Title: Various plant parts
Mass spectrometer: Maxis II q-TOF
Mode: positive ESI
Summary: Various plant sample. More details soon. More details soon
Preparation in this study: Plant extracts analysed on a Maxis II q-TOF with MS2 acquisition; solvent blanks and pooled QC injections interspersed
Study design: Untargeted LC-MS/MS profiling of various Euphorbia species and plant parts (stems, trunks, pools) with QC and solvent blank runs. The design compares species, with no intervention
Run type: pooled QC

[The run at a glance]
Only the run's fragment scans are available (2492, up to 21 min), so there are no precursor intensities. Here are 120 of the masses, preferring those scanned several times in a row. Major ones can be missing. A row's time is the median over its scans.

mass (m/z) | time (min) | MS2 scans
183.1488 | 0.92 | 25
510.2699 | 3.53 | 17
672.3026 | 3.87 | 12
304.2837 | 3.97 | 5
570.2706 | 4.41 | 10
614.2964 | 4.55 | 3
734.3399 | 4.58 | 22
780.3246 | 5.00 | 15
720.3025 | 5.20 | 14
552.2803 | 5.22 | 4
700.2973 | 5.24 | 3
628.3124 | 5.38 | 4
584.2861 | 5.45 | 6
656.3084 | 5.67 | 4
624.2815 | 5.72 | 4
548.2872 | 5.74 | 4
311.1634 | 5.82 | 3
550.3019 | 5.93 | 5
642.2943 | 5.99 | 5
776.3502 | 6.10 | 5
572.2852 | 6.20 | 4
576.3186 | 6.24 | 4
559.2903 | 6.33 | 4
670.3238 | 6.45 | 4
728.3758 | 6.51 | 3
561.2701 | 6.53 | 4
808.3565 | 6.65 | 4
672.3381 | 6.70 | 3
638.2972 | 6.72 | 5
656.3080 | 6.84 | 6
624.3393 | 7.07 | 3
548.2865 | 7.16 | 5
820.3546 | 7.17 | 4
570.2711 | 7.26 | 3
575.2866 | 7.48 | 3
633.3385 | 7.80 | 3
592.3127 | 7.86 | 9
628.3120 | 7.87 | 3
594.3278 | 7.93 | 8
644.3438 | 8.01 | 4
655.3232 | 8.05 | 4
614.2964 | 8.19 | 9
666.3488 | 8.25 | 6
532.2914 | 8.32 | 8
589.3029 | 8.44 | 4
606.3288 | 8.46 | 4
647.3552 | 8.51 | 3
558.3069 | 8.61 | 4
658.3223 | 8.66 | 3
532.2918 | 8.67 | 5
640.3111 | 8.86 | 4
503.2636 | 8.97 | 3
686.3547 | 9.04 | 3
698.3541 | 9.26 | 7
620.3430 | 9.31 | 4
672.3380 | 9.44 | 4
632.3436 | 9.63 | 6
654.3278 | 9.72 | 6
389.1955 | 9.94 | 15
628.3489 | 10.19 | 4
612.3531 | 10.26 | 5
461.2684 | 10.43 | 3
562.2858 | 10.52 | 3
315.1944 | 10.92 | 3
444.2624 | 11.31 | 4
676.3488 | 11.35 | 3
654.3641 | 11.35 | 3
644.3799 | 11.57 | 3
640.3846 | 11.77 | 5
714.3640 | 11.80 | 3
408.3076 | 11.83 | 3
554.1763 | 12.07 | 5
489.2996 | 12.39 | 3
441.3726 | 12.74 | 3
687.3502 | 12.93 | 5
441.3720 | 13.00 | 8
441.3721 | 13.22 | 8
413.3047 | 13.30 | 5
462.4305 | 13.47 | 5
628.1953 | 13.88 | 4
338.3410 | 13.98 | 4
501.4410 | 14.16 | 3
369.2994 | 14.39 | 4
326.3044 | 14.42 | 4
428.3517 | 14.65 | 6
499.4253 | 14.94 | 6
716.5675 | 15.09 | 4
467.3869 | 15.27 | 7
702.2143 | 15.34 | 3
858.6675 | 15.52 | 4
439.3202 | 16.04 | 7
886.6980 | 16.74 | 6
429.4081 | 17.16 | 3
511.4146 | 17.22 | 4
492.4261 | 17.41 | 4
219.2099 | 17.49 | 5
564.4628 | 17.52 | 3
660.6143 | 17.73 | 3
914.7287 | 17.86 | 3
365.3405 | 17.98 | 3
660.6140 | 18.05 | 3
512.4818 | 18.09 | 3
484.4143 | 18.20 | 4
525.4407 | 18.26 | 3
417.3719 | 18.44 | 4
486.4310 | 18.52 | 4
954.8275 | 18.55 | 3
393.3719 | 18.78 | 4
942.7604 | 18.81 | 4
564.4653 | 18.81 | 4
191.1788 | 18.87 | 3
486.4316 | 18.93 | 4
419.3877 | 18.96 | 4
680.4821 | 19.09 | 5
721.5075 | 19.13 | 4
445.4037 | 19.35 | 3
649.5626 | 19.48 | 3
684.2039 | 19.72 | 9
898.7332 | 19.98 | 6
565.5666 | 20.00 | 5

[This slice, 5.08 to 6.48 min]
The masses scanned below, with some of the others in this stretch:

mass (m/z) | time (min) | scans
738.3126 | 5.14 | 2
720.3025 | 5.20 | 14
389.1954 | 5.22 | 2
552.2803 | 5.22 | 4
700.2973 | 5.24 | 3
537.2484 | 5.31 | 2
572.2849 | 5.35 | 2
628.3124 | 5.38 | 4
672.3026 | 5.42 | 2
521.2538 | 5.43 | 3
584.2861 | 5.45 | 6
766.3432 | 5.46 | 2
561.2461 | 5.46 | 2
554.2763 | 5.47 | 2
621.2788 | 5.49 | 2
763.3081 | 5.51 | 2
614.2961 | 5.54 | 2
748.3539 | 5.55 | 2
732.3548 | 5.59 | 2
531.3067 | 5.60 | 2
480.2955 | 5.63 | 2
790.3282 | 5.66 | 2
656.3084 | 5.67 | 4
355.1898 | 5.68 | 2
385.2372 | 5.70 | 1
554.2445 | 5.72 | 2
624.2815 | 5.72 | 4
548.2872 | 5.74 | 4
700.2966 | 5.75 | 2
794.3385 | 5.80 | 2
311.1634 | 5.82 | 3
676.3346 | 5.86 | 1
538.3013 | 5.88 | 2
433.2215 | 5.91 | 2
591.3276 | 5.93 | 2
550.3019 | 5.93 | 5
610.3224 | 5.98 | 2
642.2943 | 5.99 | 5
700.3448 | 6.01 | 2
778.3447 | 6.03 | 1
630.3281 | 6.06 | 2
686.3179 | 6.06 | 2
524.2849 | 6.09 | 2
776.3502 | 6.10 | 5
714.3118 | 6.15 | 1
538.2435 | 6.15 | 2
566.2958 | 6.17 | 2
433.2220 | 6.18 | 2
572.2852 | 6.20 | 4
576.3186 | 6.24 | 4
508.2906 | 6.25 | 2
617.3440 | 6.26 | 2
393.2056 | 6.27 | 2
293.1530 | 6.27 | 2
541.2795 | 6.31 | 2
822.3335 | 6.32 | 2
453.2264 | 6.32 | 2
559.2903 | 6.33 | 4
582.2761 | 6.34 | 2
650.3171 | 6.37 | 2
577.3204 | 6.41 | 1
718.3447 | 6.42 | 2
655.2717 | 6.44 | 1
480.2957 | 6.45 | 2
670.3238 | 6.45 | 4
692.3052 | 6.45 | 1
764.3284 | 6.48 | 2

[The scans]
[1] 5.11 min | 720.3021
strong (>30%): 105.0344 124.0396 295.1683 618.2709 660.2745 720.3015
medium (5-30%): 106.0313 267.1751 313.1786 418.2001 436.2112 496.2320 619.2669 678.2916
Losses from the precursor: C2H2O to 678.2916, C2H4O2 to 660.2745. Fragment formulas: 124.0396 C6H6NO2+, 105.0344 C7H5O+. C39H46NO12+; most likely C39H45NO12 as [M+H]+. No structure assigned.

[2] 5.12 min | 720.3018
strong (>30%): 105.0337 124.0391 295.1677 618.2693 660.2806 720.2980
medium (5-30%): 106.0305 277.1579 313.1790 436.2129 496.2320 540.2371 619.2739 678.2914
Losses from the precursor: C2H2O to 678.2914, C2H4O2 to 660.2806, C6H12O6 to 540.2371. Fragments: 618.2693 C35H40NO9+, 295.1677 C20H23O2+, 124.0391 C6H6NO2+, 105.0337 C7H5O+. C39H46NO12+; most likely C39H45NO12 as [M+H]+. No structure assigned.

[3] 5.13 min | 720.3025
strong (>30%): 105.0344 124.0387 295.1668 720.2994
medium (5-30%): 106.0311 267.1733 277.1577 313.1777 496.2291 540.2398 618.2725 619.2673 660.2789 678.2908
Losses from the precursor: C2H2O to 678.2908, C2H4O2 to 660.2789, C6H12O6 to 540.2398. Fragment formulas: 660.2789 C37H42NO10+, 618.2725 C35H40NO9+, 313.1777 C20H25O3+, 295.1668 C20H23O2+, 124.0387 C6H6NO2+, 105.0344 C7H5O+. C39H46NO12+; most likely C39H45NO12 as [M+H]+. No structure assigned.

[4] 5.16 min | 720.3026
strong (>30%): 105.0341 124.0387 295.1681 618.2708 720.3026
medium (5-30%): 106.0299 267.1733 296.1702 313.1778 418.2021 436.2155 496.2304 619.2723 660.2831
Losses from the precursor: C2H4O2 to 660.2831. Peaks explained: 124.0387 C6H6NO2+, 105.0341 C7H5O+. C39H46NO12+; most likely C39H45NO12 as [M+H]+. No structure assigned.

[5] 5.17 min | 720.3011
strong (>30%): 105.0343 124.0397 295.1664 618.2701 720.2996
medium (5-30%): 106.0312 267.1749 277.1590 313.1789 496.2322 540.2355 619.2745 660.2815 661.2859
Losses from the precursor: C2H4O2 to 660.2815, C6H12O6 to 540.2355. Fragments: 660.2815 C37H42NO10+, 618.2701 C35H40NO9+, 313.1789 C20H25O3+, 295.1664 C20H23O2+, 124.0397 C6H6NO2+, 105.0343 C7H5O+. C39H46NO12+; most likely C39H45NO12 as [M+H]+. No structure assigned.

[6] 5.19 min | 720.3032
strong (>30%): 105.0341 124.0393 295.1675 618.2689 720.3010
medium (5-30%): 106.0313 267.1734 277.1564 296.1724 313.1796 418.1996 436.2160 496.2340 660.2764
Losses from the precursor: C2H4O2 to 660.2764. Assigned ions: 124.0393 C6H6NO2+, 105.0341 C7H5O+. C39H46NO12+; most likely C39H45NO12 as [M+H]+. No structure assigned.

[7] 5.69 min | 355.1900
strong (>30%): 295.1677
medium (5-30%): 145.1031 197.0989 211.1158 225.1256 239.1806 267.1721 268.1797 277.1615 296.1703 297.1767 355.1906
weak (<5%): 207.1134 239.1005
Fragment formulas: 295.1677 C20H23O2+, 267.1721 C19H23O+, 239.1806 C18H23+, 225.1256 C16H17O+. Composition C22H27O4+; not identified further.

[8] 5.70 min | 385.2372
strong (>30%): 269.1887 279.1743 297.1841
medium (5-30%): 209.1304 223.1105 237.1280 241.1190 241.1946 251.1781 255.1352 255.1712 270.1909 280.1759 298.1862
No confident formula. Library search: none. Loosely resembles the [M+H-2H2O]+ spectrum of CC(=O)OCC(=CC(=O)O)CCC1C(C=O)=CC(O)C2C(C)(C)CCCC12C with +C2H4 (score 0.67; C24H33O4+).

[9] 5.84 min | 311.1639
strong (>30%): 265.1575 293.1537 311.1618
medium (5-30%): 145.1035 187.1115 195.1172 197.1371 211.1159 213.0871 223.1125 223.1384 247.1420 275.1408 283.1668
Fragments: 293.1537 C20H21O2+, 265.1575 C19H21O+. Composition C20H23O3+; not identified further. May be an in-source fragment.

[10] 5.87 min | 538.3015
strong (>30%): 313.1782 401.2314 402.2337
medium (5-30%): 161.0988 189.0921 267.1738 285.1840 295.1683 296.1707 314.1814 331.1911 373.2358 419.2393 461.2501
Fragment formulas: 401.2314 C24H33O5+, 313.1782 C20H25O3+. C28H44NO9+; most likely C28H40O9 as [M+NH4]+. No structure assigned. Class: Prenol lipids.

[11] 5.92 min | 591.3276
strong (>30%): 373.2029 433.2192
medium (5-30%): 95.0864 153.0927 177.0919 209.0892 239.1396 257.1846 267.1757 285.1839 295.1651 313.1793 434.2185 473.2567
Composition C31H47N2O9+; not identified further. Another ion of the same compound would help confirm this.

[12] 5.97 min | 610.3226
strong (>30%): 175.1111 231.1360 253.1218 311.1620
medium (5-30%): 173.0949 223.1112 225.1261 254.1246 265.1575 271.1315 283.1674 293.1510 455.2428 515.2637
Assigned product ions: 311.1620 C20H23O3+, 253.1218 C17H17O2+, 175.1111 C12H15O+. C31H48NO11+; most likely C31H44O11 as [M+NH4]+. No structure assigned.

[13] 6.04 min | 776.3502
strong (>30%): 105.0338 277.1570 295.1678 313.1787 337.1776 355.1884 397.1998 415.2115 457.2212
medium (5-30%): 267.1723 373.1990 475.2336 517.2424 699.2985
Assigned product ions: 457.2212 C26H33O7+, 355.1884 C22H27O4+, 295.1678 C20H23O2+, 277.1570 C20H21O+. C39H54NO15+; most likely C39H50O15 as [M+NH4]+. No structure assigned.

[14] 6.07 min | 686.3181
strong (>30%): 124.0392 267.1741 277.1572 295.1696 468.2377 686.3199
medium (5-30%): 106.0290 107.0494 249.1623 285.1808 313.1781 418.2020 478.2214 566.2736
Peaks explained: 295.1696 C20H23O2+, 124.0392 C6H6NO2+. C36H48NO12+; most likely C36H47NO12 as [M+H]+. No structure assigned.

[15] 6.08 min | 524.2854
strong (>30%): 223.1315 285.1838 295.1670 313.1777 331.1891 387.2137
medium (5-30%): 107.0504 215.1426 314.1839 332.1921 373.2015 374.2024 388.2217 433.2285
C27H42NO9+; most likely C27H38O9 as [M+NH4]+. No structure assigned.

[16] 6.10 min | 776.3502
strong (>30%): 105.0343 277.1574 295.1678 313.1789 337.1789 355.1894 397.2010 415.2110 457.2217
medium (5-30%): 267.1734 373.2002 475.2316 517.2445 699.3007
Assigned ions: 355.1894 C22H27O4+, 337.1789 C22H25O3+, 295.1678 C20H23O2+, 277.1574 C20H21O+. C39H54NO15+; most likely C39H50O15 as [M+NH4]+. No structure assigned.

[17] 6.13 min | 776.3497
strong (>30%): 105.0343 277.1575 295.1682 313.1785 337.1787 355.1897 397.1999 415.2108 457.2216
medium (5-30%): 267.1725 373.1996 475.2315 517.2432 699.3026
Assigned ions: 415.2108 C24H31O6+, 397.1999 C24H29O5+, 355.1897 C22H27O4+, 337.1787 C22H25O3+, 295.1682 C20H23O2+, 277.1575 C20H21O+. C39H54NO15+; most likely C39H50O15 as [M+NH4]+. No structure assigned.

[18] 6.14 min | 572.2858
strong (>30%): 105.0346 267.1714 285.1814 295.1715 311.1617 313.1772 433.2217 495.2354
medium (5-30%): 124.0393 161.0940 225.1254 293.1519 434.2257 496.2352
Assigned product ions: 495.2354 C29H35O7+, 311.1617 C20H23O3+, 105.0346 C7H5O+. Composition C31H42NO9+; not identified further.

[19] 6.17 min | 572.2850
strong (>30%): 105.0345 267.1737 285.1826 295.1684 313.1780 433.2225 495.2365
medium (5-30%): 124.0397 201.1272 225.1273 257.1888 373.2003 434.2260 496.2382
Composition C29H43NNaO9+; not identified further. Another ion of the same compound would help confirm this.

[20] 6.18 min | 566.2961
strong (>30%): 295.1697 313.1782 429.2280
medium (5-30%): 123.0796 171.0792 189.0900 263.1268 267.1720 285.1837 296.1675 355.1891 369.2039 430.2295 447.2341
Fragments: 429.2280 C25H33O6+, 313.1782 C20H25O3+, 295.1697 C20H23O2+. C29H44NO10+; most likely C29H40O10 as [M+NH4]+. No structure assigned. Class: Prenol lipids.

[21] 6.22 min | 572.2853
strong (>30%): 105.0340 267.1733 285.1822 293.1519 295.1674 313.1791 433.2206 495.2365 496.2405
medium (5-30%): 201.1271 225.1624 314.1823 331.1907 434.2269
Fragments: 495.2365 C29H35O7+, 433.2206 C24H33O7+, 293.1519 C20H21O2+, 105.0340 C7H5O+. C31H42NO9+; most likely C31H38O9 as [M+NH4]+. No structure assigned.

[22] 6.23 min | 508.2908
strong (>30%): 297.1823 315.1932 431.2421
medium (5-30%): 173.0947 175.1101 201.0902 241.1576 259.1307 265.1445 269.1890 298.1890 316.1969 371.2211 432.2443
Fragments: 431.2421 C25H35O6+, 297.1823 C20H25O2+. C27H42NO8+; most likely C27H38O8 as [M+NH4]+. No structure assigned. Class: Prenol lipids.

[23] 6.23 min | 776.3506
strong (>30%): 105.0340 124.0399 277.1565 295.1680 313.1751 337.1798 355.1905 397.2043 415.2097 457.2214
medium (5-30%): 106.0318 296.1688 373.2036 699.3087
Composition C39H54NO15+; not identified further.

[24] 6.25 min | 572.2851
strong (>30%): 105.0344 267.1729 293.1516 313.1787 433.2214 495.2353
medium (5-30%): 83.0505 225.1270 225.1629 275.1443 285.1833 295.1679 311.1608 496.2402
Peaks explained: 293.1516 C20H21O2+, 105.0344 C7H5O+. C31H42NO9+; most likely C31H38O9 as [M+NH4]+. No structure assigned.

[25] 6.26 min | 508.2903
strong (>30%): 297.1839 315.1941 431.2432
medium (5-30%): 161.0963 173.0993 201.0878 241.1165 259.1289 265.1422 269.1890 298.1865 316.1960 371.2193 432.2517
Assigned product ions: 431.2432 C25H35O6+, 297.1839 C20H25O2+. C27H42NO8+; most likely C27H38O8 as [M+NH4]+. No structure assigned. Class: Prenol lipids.

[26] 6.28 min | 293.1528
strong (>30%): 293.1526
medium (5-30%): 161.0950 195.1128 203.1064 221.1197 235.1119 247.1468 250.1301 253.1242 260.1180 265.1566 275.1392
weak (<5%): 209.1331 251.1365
Fragments: 275.1392 C20H19O+, 265.1566 C19H21O+, 253.1242 C17H17O2+, 247.1468 C19H19+, 203.1064 C13H15O2+, 161.0950 C11H13O+. Ion formula probably C20H21O2+.

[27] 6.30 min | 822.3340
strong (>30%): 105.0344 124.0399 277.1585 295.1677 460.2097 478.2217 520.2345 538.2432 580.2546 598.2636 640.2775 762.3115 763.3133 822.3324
Assigned product ions: 762.3115 C41H48NO13+, 105.0344 C7H5O+. C43H52NO15+; most likely C43H51NO15 as [M+H]+. No structure assigned.

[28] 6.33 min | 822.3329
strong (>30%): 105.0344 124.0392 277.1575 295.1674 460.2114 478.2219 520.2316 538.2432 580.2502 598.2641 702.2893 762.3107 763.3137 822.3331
Fragment formulas: 762.3107 C41H48NO13+, 277.1575 C20H21O+, 124.0392 C6H6NO2+, 105.0344 C7H5O+. C43H52NO15+; most likely C43H51NO15 as [M+H]+. No structure assigned.

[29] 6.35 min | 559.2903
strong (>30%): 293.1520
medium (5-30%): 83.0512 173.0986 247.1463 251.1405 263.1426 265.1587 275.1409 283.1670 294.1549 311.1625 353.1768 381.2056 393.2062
Fragment formulas: 381.2056 C24H29O4+, 311.1625 C20H23O3+, 293.1520 C20H21O2+, 275.1409 C20H19O+, 265.1587 C19H21O+, 263.1426 C19H19O+. C31H43O9+; most likely C31H42O9 as [M+H]+. No structure assigned. Class: Prenol lipids.
Structure candidates for C31H42O9 [M+H]+, most likely first: CC=C(C)C(=O)OCC1(C)C2C3C=C(COC(C)=O)CC4(O)C(=O)C(C)=CC4C3(O)C(C)CC21OC(=O)C(C)C (18%); CC=C(C)C(=O)OC12CC(C)C3(O)C(C=C(COC(C)=O)CC4(O)C(=O)C(C)=CC43)C1C2(C)COC(=O)C(C)C (9%); not listed (73%)

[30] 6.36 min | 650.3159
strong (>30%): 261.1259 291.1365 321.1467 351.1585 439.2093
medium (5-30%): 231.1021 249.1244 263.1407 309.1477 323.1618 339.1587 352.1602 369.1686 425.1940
Fragment formulas: 351.1585 C22H23O4+, 291.1365 C20H19O2+. C33H48NO12+; most likely C33H44O12 as [M+NH4]+. No structure assigned.

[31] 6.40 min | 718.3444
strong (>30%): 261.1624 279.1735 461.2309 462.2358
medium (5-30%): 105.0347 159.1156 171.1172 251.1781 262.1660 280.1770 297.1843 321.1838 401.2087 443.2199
Assigned product ions: 461.2309 C29H33O5+, 261.1624 C20H21+. C37H52NO13+; most likely C37H48O13 as [M+NH4]+. No structure assigned.

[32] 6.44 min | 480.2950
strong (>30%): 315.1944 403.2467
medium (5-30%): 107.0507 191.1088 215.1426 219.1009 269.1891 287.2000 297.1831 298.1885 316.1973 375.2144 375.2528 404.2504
Assigned ions: 403.2467 C24H35O5+, 315.1944 C20H27O3+. C26H42NO7+; most likely C26H38O7 as [M+NH4]+. No structure assigned.

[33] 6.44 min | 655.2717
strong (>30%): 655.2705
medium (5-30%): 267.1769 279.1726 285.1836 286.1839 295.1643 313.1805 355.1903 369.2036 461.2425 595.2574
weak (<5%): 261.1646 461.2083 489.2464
Comes out with scan 30, and together they fit one molecule, C33H44O12, as [M+NH4]+ there and [M+Na]+ here. That would make the ion C33H44NaO12+.

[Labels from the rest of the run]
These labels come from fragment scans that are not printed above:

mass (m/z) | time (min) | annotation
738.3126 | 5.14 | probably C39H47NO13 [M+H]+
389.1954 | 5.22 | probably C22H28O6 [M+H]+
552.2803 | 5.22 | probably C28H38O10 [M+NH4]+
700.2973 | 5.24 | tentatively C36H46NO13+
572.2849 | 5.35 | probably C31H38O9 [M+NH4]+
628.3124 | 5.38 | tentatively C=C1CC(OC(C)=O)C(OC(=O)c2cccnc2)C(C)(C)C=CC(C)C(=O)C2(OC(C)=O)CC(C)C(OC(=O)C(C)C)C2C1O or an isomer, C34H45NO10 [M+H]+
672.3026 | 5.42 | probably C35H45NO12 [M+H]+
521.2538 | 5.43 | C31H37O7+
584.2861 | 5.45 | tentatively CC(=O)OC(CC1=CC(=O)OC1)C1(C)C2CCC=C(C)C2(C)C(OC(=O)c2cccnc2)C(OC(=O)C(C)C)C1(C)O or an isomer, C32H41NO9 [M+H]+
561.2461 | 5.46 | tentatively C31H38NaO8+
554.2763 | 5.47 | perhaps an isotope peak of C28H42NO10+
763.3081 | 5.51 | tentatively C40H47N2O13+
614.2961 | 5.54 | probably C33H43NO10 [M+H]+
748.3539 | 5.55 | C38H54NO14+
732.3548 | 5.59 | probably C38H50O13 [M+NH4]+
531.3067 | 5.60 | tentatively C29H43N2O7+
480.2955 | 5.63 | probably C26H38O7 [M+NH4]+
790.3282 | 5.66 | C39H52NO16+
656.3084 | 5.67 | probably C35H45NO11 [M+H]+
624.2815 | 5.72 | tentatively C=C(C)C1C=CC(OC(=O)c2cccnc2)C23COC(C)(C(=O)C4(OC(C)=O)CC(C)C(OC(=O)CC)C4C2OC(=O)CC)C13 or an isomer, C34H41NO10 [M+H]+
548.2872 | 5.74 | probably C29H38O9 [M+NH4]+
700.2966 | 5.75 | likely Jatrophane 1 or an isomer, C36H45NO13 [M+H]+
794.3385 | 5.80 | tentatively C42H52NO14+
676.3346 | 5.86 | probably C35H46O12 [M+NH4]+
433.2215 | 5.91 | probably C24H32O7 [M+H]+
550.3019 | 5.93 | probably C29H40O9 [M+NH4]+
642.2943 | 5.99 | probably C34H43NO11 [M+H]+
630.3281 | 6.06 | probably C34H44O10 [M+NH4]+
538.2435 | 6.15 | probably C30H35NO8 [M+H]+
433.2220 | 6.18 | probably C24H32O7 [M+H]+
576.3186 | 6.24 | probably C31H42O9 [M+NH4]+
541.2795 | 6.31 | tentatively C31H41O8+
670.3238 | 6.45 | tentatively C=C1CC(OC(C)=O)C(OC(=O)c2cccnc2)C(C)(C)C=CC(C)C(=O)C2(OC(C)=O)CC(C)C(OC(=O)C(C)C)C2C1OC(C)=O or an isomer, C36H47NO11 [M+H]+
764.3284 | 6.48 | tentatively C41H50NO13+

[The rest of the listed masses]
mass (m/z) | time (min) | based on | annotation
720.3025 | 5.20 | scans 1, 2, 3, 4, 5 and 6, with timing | probably [M+H-H2O]+ of the molecule that gives 738.3126 (C39H47NO13)
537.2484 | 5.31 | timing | probably [M+H-H2O]+ of the molecule that gives 572.2849 (C31H38O9)
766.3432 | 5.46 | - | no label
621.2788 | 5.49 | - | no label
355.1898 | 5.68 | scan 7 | C22H27O4+
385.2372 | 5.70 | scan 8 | no label
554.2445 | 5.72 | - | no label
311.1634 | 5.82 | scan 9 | C20H23O3+
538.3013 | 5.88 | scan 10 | probably C28H40O9 [M+NH4]+
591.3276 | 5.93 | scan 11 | probably C31H47N2O9+
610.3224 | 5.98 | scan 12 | probably C31H44O11 [M+NH4]+
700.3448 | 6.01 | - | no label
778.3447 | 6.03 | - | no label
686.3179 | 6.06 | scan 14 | probably C36H47NO12 [M+H]+
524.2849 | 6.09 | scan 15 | probably C27H38O9 [M+NH4]+
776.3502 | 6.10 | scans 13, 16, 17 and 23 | probably C39H50O15 [M+NH4]+
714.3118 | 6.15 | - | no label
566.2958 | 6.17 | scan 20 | probably C29H40O10 [M+NH4]+
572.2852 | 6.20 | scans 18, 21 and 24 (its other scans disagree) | probably C31H38O9 [M+NH4]+
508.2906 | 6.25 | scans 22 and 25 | probably C27H38O8 [M+NH4]+
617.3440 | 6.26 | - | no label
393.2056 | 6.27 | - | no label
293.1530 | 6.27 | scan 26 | tentatively C20H21O2+
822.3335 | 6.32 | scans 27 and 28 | probably C43H51NO15 [M+H]+
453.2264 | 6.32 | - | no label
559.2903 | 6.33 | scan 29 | probably C31H42O9 [M+H]+
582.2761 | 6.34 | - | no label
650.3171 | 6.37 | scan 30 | probably C33H44O12 [M+NH4]+
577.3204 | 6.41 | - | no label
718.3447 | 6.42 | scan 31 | probably C37H48O13 [M+NH4]+
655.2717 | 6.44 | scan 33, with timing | probably [M+Na]+ of the molecule that gives 650.3171 (C33H44O12)
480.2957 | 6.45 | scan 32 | probably C26H38O7 [M+NH4]+
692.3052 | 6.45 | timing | probably [M+Na]+ of the molecule that gives 670.3238 (C36H47NO11)

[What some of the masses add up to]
- At 5.14 min, 2 masses probably come from one molecule, C39H47NO13: 738.3126 [M+H]+ and 720.3025 [M+H-H2O]+.
- At 5.35 min, 2 masses probably come from one molecule, C31H38O9: 572.2849 [M+NH4]+ and 537.2484 [M+H-H2O]+.
- At 6.37 min, 2 masses probably come from one molecule, C33H44O12: 650.3171 [M+NH4]+ and 655.2717 [M+Na]+.
- At 6.45 min, 2 masses probably come from one molecule, tentatively C=C1CC(OC(C)=O)C(OC(=O)c2cccnc2)C(C)(C)C=CC(C)C(=O)C2(OC(C)=O)CC(C)C(OC(=O)C(C)C)C2C1OC(C)=O or an isomer (C36H47NO11): 670.3238 [M+H]+ and 692.3052 [M+Na]+.